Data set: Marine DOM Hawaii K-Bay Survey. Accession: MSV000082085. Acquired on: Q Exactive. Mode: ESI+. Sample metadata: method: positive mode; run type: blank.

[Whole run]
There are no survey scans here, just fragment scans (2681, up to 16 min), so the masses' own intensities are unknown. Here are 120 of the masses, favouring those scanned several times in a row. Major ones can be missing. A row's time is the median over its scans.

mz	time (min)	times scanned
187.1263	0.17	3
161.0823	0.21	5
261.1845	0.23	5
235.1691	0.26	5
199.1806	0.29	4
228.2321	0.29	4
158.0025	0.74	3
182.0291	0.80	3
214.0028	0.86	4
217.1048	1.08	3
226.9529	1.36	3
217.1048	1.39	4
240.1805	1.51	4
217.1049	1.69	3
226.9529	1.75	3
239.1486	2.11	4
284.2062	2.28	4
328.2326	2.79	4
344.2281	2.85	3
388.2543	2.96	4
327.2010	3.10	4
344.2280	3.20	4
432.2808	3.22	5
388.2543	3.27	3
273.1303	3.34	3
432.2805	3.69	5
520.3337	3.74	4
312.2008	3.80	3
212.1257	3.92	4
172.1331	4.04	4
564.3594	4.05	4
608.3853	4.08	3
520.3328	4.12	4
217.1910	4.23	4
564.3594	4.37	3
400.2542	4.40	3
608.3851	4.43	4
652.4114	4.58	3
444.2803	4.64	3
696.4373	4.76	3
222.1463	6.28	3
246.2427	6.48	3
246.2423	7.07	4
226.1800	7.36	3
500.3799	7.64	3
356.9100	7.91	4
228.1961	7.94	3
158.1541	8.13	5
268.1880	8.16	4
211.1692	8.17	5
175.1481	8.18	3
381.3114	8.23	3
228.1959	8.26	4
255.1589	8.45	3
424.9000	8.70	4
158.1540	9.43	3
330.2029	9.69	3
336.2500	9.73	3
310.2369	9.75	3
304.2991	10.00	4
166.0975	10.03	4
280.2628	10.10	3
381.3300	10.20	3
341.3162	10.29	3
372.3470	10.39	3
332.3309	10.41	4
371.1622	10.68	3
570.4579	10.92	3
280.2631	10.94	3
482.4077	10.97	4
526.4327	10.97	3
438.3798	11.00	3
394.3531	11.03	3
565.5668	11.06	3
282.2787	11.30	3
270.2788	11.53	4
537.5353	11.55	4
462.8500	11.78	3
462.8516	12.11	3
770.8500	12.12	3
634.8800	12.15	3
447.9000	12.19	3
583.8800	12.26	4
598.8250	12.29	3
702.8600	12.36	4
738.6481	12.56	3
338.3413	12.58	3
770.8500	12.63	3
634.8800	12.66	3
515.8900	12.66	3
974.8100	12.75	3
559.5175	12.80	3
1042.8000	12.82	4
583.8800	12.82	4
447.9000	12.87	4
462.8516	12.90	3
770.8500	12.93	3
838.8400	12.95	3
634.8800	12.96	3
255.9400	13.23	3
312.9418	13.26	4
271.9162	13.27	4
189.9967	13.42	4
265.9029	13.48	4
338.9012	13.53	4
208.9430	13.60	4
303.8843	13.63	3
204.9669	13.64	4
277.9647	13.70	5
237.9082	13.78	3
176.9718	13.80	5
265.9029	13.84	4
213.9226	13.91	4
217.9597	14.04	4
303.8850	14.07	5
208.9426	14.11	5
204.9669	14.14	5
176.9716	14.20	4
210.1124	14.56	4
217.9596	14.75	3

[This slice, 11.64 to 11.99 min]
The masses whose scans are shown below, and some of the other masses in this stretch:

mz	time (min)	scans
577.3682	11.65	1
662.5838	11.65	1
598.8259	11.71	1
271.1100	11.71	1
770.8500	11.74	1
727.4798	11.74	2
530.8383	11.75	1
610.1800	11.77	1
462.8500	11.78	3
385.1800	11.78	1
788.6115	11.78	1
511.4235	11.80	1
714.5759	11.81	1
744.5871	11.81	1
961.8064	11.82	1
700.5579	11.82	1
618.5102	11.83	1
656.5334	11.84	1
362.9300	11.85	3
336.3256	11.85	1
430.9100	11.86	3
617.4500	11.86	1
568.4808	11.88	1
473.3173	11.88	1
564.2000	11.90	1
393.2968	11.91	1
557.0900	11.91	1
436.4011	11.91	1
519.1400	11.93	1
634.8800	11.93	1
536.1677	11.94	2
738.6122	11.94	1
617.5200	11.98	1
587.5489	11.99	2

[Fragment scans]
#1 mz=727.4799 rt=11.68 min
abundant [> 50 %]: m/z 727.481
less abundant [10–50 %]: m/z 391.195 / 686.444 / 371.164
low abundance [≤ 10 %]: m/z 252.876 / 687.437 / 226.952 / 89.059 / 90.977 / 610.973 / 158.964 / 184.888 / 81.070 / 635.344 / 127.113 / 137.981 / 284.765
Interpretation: Tentative composition C45H69NaO4P+. Another ion of the same compound would help confirm this.

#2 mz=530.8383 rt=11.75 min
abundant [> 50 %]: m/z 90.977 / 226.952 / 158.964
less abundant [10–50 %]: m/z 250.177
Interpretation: Probably not a sample metabolite as such: salt cluster ion, C5H9O12Cl2Na7K+.

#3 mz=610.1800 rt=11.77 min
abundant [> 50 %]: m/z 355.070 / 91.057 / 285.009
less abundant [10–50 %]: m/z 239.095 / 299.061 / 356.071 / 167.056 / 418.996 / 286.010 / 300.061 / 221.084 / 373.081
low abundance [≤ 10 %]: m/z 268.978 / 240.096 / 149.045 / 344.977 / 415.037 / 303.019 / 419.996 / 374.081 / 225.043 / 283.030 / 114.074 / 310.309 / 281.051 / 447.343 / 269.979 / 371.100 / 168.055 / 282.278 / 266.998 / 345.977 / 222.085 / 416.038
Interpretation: Likely siloxane background ion.

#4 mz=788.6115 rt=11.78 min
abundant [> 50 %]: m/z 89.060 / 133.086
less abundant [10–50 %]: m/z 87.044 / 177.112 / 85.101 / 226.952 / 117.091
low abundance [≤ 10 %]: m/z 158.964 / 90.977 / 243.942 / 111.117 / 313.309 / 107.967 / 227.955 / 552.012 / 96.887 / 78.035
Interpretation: C40H86NO13+; most likely C40H82O13 as [M+NH4]+. No structure assigned.
Annotated peaks:
  313.309 = C20H41O2+
  177.112 = C8H17O4+
  133.086 = C6H13O3+
  117.091 = C6H13O2+
  111.117 = C8H15+
  89.060 = C4H9O2+
  87.044 = C4H7O2+
  85.101 = C6H13+
Possible structures for C40H82O13 [M+NH4]+ (probability):
  0.45 CCCCCCCCCCCCCCCCOCCOCCOCCOCCOCCOCCOCCOCCOCCOCCOCCOCCO
  0.04 CCCCCCCCC(CCCCCC)COCCOCCOCCOCCOCCOCCOCCOCCOCCOCCOCCOCCO
  0.03 CCCCCCCCCCCCC(CC)COCCOCCOCCOCCOCCOCCOCCOCCOCCOCCOCCOCCO
  0.48 other

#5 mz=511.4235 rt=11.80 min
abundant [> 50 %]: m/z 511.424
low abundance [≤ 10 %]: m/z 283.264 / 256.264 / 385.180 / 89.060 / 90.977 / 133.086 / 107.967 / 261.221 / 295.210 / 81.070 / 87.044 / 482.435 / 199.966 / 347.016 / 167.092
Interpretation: Low-mass fragments fit 167.092 C6H15O5+, 133.086 C6H13O3+, 89.060 C4H9O2+, 87.044 C4H7O2+, 81.070 C6H9+.

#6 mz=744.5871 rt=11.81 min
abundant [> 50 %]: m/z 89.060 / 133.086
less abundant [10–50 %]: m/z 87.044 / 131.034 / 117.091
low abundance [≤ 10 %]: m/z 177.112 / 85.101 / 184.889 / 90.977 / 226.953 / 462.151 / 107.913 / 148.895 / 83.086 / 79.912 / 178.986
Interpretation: Tentatively CCCCCCCCCCCCCCCCOCCOCCOCCOCCOCCOCCOCCOCCOCCOCCOCCO or a related isomer (C38H78O12, [M+NH4]+).
Annotated peaks:
  177.112 = C8H17O4+
  133.086 = C6H13O3+
  131.034 = C5H7O4+
  117.091 = C6H13O2+
  89.060 = C4H9O2+
  87.044 = C4H7O2+
  85.101 = C6H13+
  83.086 = C6H11+

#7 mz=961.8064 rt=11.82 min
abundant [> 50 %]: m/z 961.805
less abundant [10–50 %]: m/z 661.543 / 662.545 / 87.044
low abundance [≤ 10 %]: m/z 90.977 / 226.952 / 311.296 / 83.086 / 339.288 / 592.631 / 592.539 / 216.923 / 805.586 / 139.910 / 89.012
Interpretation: Low-mass fragments fit 87.044 C4H7O2+, 83.086 C6H11+.

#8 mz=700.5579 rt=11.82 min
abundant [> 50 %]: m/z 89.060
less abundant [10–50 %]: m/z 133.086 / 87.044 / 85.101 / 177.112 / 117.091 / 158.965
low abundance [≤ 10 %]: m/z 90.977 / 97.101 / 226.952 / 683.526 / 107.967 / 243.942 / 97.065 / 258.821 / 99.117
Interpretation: Tentatively CCCCCCCCCCCCCCCCOCCOCCOCCOCCOCCOCCOCCOCCOCCOCCO or a related isomer (C36H74O11, [M+NH4]+).
Annotated peaks:
  177.112 = C8H17O4+
  133.086 = C6H13O3+
  117.091 = C6H13O2+
  97.101 = C7H13+
  89.060 = C4H9O2+
  87.044 = C4H7O2+
  85.101 = C6H13+

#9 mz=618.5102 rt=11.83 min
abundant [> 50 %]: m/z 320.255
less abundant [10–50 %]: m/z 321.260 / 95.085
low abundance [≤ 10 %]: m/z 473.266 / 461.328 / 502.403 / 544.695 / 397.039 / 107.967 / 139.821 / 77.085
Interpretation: Low-mass fragments fit 95.085 C7H11+. Ranked ion formulas (unconfirmed): C38H68NO5+ 0.27.

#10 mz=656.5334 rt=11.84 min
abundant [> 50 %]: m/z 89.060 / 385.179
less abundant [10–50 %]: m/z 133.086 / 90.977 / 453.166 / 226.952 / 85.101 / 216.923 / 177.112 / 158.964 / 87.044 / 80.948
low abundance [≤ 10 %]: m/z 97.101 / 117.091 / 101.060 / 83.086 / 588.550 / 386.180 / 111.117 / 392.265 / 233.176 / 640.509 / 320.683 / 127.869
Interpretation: C34H74NO10+; most likely C34H70O10 as [M+NH4]+. No structure assigned. A better scan would help confirm this.
Annotated peaks:
  117.091 = C6H13O2+
  101.060 = C5H9O2+
  97.101 = C7H13+
  87.044 = C4H7O2+
  85.101 = C6H13+
Possible structures for C34H70O10 [M+NH4]+ (probability):
  0.37 CCCCCCCCCCCCCCCCOCCOCCOCCOCCOCCOCCOCCOCCOCCO
  0.63 other

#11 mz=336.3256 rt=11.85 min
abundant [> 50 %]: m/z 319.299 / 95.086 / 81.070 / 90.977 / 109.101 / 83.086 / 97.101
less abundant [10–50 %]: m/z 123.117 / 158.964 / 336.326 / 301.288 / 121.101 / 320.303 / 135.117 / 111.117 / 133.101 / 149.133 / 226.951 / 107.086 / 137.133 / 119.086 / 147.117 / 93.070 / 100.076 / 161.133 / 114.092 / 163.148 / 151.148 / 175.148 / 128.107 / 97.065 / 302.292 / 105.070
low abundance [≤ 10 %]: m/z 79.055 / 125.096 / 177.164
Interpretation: Tentatively the lipid FA 22:2 amide (C22H41NO, [M+H]+).
Annotated peaks:
  336.326 = C22H42NO+ precursor
  319.299 = C22H39O+
  301.288 = C22H37+
  177.164 = C13H21+
  175.148 = C13H19+
  163.148 = C12H19+
  161.133 = C12H17+
  151.148 = C11H19+
  149.133 = C11H17+
  147.117 = C11H15+
  137.133 = C10H17+
  135.117 = C10H15+
  133.101 = C10H13+
  128.107 = C7H14NO+
  125.096 = C8H13O+
  123.117 = C9H15+
  121.101 = C9H13+
  119.086 = C9H11+
  114.092 = C6H12NO+
  111.117 = C8H15+
  109.101 = C8H13+
  107.086 = C8H11+
  105.070 = C8H9+
  100.076 = C5H10NO+
  97.101 = C7H13+
  97.065 = C6H9O+
  95.086 = C7H11+
  93.070 = C7H9+
  83.086 = C6H11+
  81.070 = C6H9+
  79.055 = C6H7+

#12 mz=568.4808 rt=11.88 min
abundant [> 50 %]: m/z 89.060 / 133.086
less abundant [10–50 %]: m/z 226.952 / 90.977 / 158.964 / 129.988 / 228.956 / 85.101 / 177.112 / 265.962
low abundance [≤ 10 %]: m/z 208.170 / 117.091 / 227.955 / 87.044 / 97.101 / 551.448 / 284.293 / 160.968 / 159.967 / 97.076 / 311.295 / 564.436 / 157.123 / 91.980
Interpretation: Tentatively CCCCCCCCCCCCCCCCOCCOCCOCCOCCOCCOCCOCCO or a related isomer (C30H62O8, [M+NH4]+). Much of the strong signal is not assigned to this ion.

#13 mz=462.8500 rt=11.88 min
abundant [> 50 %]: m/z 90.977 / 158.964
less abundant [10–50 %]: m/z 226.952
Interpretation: Probably not a sample metabolite as such: salt cluster ion, C4H8O10Cl2Na6K+.

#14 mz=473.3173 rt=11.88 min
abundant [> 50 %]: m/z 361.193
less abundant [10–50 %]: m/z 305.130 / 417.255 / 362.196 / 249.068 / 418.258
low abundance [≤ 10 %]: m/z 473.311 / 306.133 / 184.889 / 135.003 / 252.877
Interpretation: C29H46O3P+; most likely C29H45O3P as [M+H]+. No structure assigned. Likely class: Benzene and substituted derivatives.
Annotated peaks:
  417.255 = C25H38O3P+
  361.193 = C21H30O3P+
  305.130 = C17H22O3P+
  249.068 = C13H14O3P+
Possible structures for C29H45O3P [M+H]+ (probability):
  0.25 CC(C)(C)c1ccc(OP(C)(=O)Oc2ccc(C(C)(C)C)cc2C(C)(C)C)c(C(C)(C)C)c1
  0.14 bis(2,4-ditert-butylphenyl) methyl phosphite, COP(Oc1ccc(C(C)(C)C)cc1C(C)(C)C)Oc1ccc(C(C)(C)C)cc1C(C)(C)C
  0.11 Cc1cc(C(C)(C)C)c(OP(O)Oc2ccc(C(C)(C)C)cc2C(C)(C)C)c(C(C)(C)C)c1
  0.50 other

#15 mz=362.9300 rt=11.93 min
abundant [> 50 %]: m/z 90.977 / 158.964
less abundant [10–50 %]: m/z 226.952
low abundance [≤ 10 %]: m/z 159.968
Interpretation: Likely salt cluster ion.

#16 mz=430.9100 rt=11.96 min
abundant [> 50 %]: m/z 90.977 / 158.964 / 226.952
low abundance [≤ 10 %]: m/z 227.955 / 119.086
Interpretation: Likely salt cluster ion.

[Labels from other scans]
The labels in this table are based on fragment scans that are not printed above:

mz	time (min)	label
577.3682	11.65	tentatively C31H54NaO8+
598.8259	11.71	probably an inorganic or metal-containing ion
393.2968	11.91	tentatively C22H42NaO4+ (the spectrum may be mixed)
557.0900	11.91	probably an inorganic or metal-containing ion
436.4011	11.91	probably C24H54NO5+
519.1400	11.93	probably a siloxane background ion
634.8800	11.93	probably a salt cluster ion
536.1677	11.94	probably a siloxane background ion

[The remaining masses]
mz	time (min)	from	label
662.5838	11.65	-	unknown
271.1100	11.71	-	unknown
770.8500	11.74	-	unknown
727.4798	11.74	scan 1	tentatively C45H69NaO4P+
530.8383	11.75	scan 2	probably a salt cluster ion
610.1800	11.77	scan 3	probably a siloxane background ion
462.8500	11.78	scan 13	probably a salt cluster ion
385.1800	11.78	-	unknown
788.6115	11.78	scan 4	probably C40H82O13 [M+NH4]+
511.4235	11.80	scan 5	unknown
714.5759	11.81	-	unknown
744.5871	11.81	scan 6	tentatively CCCCCCCCCCCCCCCCOCCOCCOCCOCCOCCOCCOCCOCCOCCOCCOCCO or an isomer, C38H78O12 [M+NH4]+, usually a lab contaminant
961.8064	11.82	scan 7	unknown
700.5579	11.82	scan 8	tentatively CCCCCCCCCCCCCCCCOCCOCCOCCOCCOCCOCCOCCOCCOCCOCCO or an isomer, C36H74O11 [M+NH4]+, usually a lab contaminant
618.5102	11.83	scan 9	unknown
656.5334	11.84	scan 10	probably C34H70O10 [M+NH4]+
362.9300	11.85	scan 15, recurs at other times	probably a salt cluster ion (perhaps background, or a peak's tail)
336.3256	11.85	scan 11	tentatively FA 22:2 amide, C22H41NO [M+H]+, usually a lab contaminant
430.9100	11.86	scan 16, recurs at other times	probably a salt cluster ion (perhaps background, or a peak's tail)
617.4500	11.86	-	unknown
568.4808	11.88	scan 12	tentatively CCCCCCCCCCCCCCCCOCCOCCOCCOCCOCCOCCOCCO or an isomer, C30H62O8 [M+NH4]+ (the spectrum may be mixed), usually a lab contaminant
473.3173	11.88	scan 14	probably C29H45O3P [M+H]+
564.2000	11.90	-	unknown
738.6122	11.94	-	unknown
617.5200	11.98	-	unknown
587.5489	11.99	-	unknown